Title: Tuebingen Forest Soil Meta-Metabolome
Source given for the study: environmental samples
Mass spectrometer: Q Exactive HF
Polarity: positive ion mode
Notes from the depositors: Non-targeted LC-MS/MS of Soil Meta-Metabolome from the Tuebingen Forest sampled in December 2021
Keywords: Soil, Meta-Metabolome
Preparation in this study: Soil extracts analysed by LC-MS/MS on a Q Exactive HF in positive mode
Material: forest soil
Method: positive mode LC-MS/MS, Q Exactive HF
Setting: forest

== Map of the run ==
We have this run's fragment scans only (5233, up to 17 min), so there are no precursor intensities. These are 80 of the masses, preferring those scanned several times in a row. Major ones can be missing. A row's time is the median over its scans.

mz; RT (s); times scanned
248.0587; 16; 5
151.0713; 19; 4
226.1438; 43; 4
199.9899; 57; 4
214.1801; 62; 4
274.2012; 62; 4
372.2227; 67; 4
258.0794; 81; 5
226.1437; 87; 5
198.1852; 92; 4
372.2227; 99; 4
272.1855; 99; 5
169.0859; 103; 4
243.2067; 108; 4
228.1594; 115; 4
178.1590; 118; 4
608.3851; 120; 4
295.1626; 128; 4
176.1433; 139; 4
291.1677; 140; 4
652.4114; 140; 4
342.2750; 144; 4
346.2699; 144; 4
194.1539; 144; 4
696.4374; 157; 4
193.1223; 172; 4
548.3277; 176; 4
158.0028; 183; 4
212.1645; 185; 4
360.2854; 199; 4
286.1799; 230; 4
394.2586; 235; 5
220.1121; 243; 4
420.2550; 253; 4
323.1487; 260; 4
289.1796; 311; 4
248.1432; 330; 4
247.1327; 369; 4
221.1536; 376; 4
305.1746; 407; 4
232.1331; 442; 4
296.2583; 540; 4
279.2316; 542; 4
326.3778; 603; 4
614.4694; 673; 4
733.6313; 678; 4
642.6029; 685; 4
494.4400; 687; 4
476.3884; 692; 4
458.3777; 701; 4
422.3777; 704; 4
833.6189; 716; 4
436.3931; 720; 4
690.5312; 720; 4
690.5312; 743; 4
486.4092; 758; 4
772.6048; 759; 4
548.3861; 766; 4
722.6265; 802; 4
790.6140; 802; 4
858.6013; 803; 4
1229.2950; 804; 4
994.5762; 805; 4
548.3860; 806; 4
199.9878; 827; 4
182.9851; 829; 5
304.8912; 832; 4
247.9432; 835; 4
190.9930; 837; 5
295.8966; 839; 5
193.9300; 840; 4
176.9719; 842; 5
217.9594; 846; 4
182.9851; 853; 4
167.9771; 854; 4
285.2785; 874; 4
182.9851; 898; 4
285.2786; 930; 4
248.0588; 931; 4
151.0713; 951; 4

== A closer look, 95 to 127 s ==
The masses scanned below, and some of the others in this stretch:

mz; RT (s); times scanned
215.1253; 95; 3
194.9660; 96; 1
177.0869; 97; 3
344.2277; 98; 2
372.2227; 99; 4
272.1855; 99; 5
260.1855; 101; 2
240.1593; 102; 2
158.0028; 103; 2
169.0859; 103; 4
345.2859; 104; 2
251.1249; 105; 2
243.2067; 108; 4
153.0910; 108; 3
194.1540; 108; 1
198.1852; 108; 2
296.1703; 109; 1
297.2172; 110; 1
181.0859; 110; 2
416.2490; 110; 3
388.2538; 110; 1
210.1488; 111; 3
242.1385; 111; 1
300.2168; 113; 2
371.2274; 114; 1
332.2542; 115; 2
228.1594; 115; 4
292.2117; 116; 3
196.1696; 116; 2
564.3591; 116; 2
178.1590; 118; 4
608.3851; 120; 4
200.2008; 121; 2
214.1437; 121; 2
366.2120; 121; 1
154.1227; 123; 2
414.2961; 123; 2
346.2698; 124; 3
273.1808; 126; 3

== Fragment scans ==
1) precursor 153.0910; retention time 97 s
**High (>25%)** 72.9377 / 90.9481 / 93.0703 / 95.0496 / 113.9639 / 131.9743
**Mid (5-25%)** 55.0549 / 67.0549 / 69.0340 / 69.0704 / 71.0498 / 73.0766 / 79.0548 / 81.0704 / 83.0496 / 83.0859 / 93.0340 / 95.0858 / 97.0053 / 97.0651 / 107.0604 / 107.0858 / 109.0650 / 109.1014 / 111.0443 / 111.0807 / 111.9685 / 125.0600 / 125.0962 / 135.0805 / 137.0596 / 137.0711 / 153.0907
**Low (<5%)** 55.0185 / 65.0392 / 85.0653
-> C9H13O2+; most likely C9H12O2 as [M+H]+. No structure assigned. Much of the strong signal is not assigned to this ion.

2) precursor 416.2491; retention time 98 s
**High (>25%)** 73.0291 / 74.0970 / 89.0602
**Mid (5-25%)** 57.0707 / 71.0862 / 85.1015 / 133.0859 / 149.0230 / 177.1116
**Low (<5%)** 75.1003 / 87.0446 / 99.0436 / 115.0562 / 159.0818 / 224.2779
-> Tentative composition C17H38NO10+.
Fragment ions: m/z 177.1116 C8H17O4+; m/z 149.0230 C8H5O3+; m/z 89.0602 C4H9O2+; m/z 85.1015 C6H13+; m/z 73.0291 C3H5O2+; m/z 71.0862 C5H11+; m/z 57.0707 C4H9+

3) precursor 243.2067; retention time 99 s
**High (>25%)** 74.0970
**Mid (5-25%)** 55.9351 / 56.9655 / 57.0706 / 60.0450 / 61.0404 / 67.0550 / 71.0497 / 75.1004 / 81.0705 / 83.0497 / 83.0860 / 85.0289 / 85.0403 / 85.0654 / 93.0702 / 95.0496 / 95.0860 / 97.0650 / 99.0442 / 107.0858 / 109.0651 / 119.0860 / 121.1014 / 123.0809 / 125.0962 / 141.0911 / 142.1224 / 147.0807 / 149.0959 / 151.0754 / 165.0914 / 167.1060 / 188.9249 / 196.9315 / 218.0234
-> Tentative composition C13H27N2O2+. Another ion of the same compound would help confirm this.
Fragment ions: m/z 142.1224 C8H16NO+; m/z 141.0911 C8H13O2+; m/z 125.0962 C8H13O+; m/z 123.0809 C8H11O+; m/z 119.0860 C9H11+; m/z 109.0651 C7H9O+; m/z 107.0858 C8H11+; m/z 99.0442 C5H7O2+; m/z 97.0650 C6H9O+; m/z 95.0860 C7H11+; m/z 95.0496 C6H7O+; m/z 93.0702 C7H9+; m/z 85.0654 C5H9O+; m/z 85.0403 C3H5N2O+; m/z 85.0289 C4H5O2+; m/z 83.0860 C6H11+; m/z 83.0497 C5H7O+; m/z 81.0705 C6H9+; m/z 74.0970 C4H12N+; m/z 71.0497 C4H7O+; m/z 67.0550 C5H7+; m/z 60.0450 C2H6NO+; m/z 57.0706 C4H9+

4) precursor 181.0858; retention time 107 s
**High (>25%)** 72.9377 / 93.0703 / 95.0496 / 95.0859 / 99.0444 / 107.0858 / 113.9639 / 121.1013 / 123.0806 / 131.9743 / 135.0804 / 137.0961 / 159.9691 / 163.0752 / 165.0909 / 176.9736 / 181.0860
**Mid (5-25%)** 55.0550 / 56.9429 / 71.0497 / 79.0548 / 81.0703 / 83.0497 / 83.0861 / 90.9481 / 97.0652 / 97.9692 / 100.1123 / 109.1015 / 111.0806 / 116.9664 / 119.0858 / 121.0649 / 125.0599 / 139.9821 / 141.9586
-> Ion formula C10H13O3+; adduct and structure open.
Fragment ions: m/z 181.0860 precursor; m/z 163.0752 C10H11O2+; m/z 137.0961 C9H13O+; m/z 135.0804 C9H11O+; m/z 125.0599 C7H9O2+; m/z 123.0806 C8H11O+; m/z 121.0649 C8H9O+; m/z 119.0858 C9H11+; m/z 111.0806 C7H11O+; m/z 109.1015 C8H13+; m/z 107.0858 C8H11+; m/z 99.0444 C5H7O2+; m/z 97.0652 C6H9O+; m/z 95.0859 C7H11+; m/z 95.0496 C6H7O+; m/z 93.0703 C7H9+; m/z 83.0861 C6H11+; m/z 83.0497 C5H7O+; m/z 81.0703 C6H9+; m/z 79.0548 C6H7+; m/z 71.0497 C4H7O+; m/z 55.0550 C4H7+

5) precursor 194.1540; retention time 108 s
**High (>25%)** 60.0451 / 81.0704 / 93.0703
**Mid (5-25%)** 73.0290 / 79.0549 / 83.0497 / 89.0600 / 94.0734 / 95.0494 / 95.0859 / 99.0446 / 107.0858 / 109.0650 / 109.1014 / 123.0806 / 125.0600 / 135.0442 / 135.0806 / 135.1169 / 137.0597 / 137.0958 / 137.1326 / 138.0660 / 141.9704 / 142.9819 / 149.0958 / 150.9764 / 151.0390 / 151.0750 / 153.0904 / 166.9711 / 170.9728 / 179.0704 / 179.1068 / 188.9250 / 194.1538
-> C12H20NO+; most likely C12H19NO as [M+H]+. No structure assigned.
Fragment ions: m/z 194.1538 precursor; m/z 149.0958 C10H13O+; m/z 137.1326 C10H17+; m/z 137.0958 C9H13O+; m/z 135.1169 C10H15+; m/z 135.0806 C9H11O+; m/z 123.0806 C8H11O+; m/z 109.1014 C8H13+; m/z 109.0650 C7H9O+; m/z 107.0858 C8H11+; m/z 95.0859 C7H11+; m/z 95.0494 C6H7O+; m/z 93.0703 C7H9+; m/z 83.0497 C5H7O+; m/z 81.0704 C6H9+; m/z 79.0549 C6H7+; m/z 60.0451 C2H6NO+

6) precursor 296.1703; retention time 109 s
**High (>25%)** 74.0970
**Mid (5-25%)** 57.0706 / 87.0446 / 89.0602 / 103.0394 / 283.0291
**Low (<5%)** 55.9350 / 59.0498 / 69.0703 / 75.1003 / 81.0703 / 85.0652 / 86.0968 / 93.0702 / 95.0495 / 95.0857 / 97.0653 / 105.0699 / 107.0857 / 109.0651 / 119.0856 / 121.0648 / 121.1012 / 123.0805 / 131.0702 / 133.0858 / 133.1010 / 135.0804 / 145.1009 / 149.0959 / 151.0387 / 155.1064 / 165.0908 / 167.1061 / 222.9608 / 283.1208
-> Tentative composition C12H26NO7+.
Fragment ions: m/z 155.1064 C9H15O2+; m/z 131.0702 C6H11O3+; m/z 119.0856 C9H11+; m/z 103.0394 C4H7O3+; m/z 95.0857 C7H11+; m/z 93.0702 C7H9+; m/z 89.0602 C4H9O2+; m/z 87.0446 C4H7O2+; m/z 74.0970 C4H12N+; m/z 57.0706 C4H9+

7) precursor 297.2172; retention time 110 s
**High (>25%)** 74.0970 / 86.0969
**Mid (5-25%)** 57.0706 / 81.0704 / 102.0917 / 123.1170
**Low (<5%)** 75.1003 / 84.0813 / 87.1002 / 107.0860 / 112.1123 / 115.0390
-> Tentative composition C16H29N2O3+.
Fragment ions: m/z 123.1170 C9H15+; m/z 102.0917 C5H12NO+; m/z 86.0969 C5H12N+; m/z 84.0813 C5H10N+; m/z 81.0704 C6H9+; m/z 74.0970 C4H12N+; m/z 57.0706 C4H9+

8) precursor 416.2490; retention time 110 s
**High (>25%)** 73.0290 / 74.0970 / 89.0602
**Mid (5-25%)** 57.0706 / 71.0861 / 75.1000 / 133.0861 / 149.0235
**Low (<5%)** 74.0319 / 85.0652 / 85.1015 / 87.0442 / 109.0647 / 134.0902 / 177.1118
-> Tentative composition C17H38NO10+.
Fragment ions: m/z 177.1118 C8H17O4+; m/z 149.0235 C8H5O3+; m/z 89.0602 C4H9O2+; m/z 73.0290 C3H5O2+; m/z 71.0861 C5H11+; m/z 57.0706 C4H9+

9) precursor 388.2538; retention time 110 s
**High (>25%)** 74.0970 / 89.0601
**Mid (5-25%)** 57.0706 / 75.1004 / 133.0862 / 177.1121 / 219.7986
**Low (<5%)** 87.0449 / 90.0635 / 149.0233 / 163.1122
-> Ion formula C16H38NO9+; adduct and structure open. Class: Organooxygen compounds.
Fragment ions: m/z 177.1121 C8H17O4+; m/z 149.0233 C8H5O3+; m/z 89.0601 C4H9O2+; m/z 57.0706 C4H9+

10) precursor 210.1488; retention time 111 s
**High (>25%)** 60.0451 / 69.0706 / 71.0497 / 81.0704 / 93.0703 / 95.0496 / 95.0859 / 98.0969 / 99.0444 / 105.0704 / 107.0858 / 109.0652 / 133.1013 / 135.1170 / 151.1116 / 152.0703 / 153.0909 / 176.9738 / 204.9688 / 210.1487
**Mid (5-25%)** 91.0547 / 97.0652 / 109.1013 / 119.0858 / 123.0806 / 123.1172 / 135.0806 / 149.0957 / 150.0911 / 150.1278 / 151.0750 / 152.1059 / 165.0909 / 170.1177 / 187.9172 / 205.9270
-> Tentative composition C12H20NO2+.
Fragment ions: m/z 210.1487 precursor; m/z 170.1177 C9H16NO2+; m/z 165.0909 C10H13O2+; m/z 153.0909 C9H13O2+; m/z 152.0703 C8H10NO2+; m/z 151.1116 C10H15O+; m/z 151.0750 C9H11O2+; m/z 150.1278 C10H16N+; m/z 150.0911 C9H12NO+; m/z 149.0957 C10H13O+; m/z 135.1170 C10H15+; m/z 135.0806 C9H11O+; m/z 123.1172 C9H15+; m/z 123.0806 C8H11O+; m/z 119.0858 C9H11+; m/z 109.1013 C8H13+; m/z 109.0652 C7H9O+; m/z 107.0858 C8H11+; m/z 105.0704 C8H9+; m/z 99.0444 C5H7O2+; m/z 98.0969 C6H12N+; m/z 97.0652 C6H9O+; m/z 95.0859 C7H11+; m/z 95.0496 C6H7O+; m/z 93.0703 C7H9+; m/z 91.0547 C7H7+; m/z 81.0704 C6H9+; m/z 71.0497 C4H7O+; m/z 69.0706 C5H9+; m/z 60.0451 C2H6NO+

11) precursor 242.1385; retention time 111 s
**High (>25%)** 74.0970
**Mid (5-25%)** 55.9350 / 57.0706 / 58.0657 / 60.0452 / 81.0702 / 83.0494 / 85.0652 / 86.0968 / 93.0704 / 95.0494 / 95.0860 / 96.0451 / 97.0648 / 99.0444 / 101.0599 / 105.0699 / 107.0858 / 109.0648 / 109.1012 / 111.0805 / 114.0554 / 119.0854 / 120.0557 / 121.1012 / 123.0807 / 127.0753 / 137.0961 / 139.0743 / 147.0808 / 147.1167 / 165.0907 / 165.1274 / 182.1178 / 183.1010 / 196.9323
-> Ion formula C12H20NO4+; adduct and structure open.
Fragment ions: m/z 183.1010 C10H15O3+; m/z 182.1178 C10H16NO2+; m/z 165.1274 C11H17O+; m/z 165.0907 C10H13O2+; m/z 147.0808 C10H11O+; m/z 137.0961 C9H13O+; m/z 127.0753 C7H11O2+; m/z 123.0807 C8H11O+; m/z 119.0854 C9H11+; m/z 111.0805 C7H11O+; m/z 109.1012 C8H13+; m/z 109.0648 C7H9O+; m/z 107.0858 C8H11+; m/z 105.0699 C8H9+; m/z 101.0599 C5H9O2+; m/z 99.0444 C5H7O2+; m/z 97.0648 C6H9O+; m/z 95.0860 C7H11+; m/z 95.0494 C6H7O+; m/z 93.0704 C7H9+; m/z 85.0652 C5H9O+; m/z 83.0494 C5H7O+; m/z 81.0702 C6H9+; m/z 57.0706 C4H9+

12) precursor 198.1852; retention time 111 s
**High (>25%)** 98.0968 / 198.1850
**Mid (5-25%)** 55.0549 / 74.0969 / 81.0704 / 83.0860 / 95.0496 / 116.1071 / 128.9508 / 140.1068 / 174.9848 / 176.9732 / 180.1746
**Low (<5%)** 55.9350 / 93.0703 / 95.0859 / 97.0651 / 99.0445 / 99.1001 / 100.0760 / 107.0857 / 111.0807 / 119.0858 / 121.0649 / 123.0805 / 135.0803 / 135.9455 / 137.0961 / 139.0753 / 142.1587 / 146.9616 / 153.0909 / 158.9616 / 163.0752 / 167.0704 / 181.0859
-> Ion formula C12H24NO+; adduct and structure open.
Fragment ions: m/z 198.1850 precursor; m/z 180.1746 C12H22N+; m/z 142.1587 C9H20N+; m/z 140.1068 C8H14NO+; m/z 116.1071 C6H14NO+; m/z 111.0807 C7H11O+; m/z 107.0857 C8H11+; m/z 100.0760 C5H10NO+; m/z 98.0968 C6H12N+; m/z 97.0651 C6H9O+; m/z 95.0859 C7H11+; m/z 95.0496 C6H7O+; m/z 93.0703 C7H9+; m/z 83.0860 C6H11+; m/z 81.0704 C6H9+; m/z 74.0969 C4H12N+; m/z 55.0549 C4H7+

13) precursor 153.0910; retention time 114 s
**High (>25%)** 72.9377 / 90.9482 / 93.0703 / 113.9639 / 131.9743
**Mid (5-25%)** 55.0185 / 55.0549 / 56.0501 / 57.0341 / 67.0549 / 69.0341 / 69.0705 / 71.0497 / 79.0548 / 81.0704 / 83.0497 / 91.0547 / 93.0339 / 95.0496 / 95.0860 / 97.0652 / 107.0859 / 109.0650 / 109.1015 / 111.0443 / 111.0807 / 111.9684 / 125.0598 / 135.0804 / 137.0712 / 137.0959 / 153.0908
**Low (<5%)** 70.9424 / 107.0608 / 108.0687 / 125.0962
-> Tentative composition C9H13O2+. Much of the strong signal is not assigned to this ion.

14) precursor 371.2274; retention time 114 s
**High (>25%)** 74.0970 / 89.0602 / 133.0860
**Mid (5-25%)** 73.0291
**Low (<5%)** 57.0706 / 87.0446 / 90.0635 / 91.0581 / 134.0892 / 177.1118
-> [M+H]+ of C16H34O9, probably Octaethylene glycol, OCCOCCOCCOCCOCCOCCOCCOCCO.
Candidates for C16H34O9 [M+H]+, with the chance of each: 0.76 Octaethylene glycol, OCCOCCOCCOCCOCCOCCOCCOCCO; 0.24 something else
Fragment ions: m/z 89.0602 C4H9O2+; m/z 87.0446 C4H7O2+; m/z 73.0291 C3H5O2+

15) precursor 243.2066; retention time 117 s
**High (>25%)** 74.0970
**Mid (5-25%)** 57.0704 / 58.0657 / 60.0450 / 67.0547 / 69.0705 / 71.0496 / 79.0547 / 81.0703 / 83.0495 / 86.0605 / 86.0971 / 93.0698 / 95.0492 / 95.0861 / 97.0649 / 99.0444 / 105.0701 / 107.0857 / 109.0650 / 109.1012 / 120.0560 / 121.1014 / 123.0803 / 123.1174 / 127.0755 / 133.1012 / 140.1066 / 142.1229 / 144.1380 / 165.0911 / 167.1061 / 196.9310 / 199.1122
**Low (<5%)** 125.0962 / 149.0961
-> Tentative composition C13H27N2O2+. The call may need more than this one scan.
Fragment ions: m/z 144.1380 C8H18NO+; m/z 142.1229 C8H16NO+; m/z 140.1066 C8H14NO+; m/z 127.0755 C7H11O2+; m/z 125.0962 C8H13O+; m/z 123.1174 C9H15+; m/z 123.0803 C8H11O+; m/z 109.1012 C8H13+; m/z 109.0650 C7H9O+; m/z 107.0857 C8H11+; m/z 105.0701 C8H9+; m/z 99.0444 C5H7O2+; m/z 97.0649 C6H9O+; m/z 95.0861 C7H11+; m/z 95.0492 C6H7O+; m/z 93.0698 C7H9+; m/z 86.0971 C5H12N+; m/z 86.0605 C4H8NO+; m/z 83.0495 C5H7O+; m/z 81.0703 C6H9+; m/z 79.0547 C6H7+; m/z 74.0970 C4H12N+; m/z 71.0496 C4H7O+; m/z 69.0705 C5H9+; m/z 67.0547 C5H7+; m/z 60.0450 C2H6NO+; m/z 58.0657 C3H8N+; m/z 57.0704 C4H9+

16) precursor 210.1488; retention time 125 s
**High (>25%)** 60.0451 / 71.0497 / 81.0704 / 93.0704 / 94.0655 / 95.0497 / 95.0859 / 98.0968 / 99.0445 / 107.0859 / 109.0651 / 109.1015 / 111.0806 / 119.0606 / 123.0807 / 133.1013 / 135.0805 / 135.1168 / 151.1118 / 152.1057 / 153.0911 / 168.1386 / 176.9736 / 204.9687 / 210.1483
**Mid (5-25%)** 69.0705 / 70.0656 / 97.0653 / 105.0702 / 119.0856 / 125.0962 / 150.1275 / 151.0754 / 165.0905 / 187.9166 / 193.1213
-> Tentative composition C12H20NO2+.
Fragment ions: m/z 210.1483 precursor; m/z 168.1386 C10H18NO+; m/z 165.0905 C10H13O2+; m/z 153.0911 C9H13O2+; m/z 151.1118 C10H15O+; m/z 151.0754 C9H11O2+; m/z 150.1275 C10H16N+; m/z 135.1168 C10H15+; m/z 135.0805 C9H11O+; m/z 125.0962 C8H13O+; m/z 123.0807 C8H11O+; m/z 119.0856 C9H11+; m/z 111.0806 C7H11O+; m/z 109.1015 C8H13+; m/z 109.0651 C7H9O+; m/z 107.0859 C8H11+; m/z 105.0702 C8H9+; m/z 99.0445 C5H7O2+; m/z 98.0968 C6H12N+; m/z 97.0653 C6H9O+; m/z 95.0859 C7H11+; m/z 95.0497 C6H7O+; m/z 94.0655 C6H8N+; m/z 93.0704 C7H9+; m/z 81.0704 C6H9+; m/z 71.0497 C4H7O+; m/z 70.0656 C4H8N+; m/z 69.0705 C5H9+; m/z 60.0451 C2H6NO+

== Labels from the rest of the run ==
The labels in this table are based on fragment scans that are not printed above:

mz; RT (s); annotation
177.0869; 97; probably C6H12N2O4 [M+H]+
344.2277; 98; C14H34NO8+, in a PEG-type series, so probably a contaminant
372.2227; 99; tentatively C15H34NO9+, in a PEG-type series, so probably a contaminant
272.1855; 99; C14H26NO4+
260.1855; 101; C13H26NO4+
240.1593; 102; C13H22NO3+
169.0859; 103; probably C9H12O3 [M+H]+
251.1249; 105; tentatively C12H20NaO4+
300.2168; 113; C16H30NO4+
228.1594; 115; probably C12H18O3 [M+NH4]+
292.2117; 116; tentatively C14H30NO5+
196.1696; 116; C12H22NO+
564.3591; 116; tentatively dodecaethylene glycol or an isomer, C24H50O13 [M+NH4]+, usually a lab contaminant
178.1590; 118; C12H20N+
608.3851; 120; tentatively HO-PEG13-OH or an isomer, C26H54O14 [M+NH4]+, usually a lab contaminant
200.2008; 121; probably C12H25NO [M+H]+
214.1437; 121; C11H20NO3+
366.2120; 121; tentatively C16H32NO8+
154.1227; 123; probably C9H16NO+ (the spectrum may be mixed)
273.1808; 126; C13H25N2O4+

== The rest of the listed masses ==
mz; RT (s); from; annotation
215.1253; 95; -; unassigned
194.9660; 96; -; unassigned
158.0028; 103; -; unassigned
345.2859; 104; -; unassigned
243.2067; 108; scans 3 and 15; tentatively C13H27N2O2+
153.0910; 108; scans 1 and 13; probably C9H12O2 [M+H]+ (the spectrum may be mixed)
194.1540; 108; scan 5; probably C12H19NO [M+H]+
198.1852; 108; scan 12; C12H24NO+
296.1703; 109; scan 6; tentatively C12H26NO7+
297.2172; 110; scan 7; tentatively C16H29N2O3+
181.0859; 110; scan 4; C10H13O3+
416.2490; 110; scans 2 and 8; tentatively C17H38NO10+, in a PEG-type series, so probably a contaminant
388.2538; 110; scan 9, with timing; probably [M+NH4]+ of the molecule that gives 371.2274 (likely Octaethylene glycol), usually a lab contaminant
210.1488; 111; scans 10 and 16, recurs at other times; tentatively C12H20NO2+ (perhaps background, or a peak's tail)
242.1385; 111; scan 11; C12H20NO4+
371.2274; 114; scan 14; likely Octaethylene glycol, C16H34O9 [M+H]+, usually a lab contaminant
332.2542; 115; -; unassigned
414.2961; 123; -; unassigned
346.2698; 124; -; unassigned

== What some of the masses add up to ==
- At 114 s, 2 masses probably come from one molecule, likely Octaethylene glycol (C16H34O9), usually a lab contaminant: 371.2274 [M+H]+ and 388.2538 [M+NH4]+.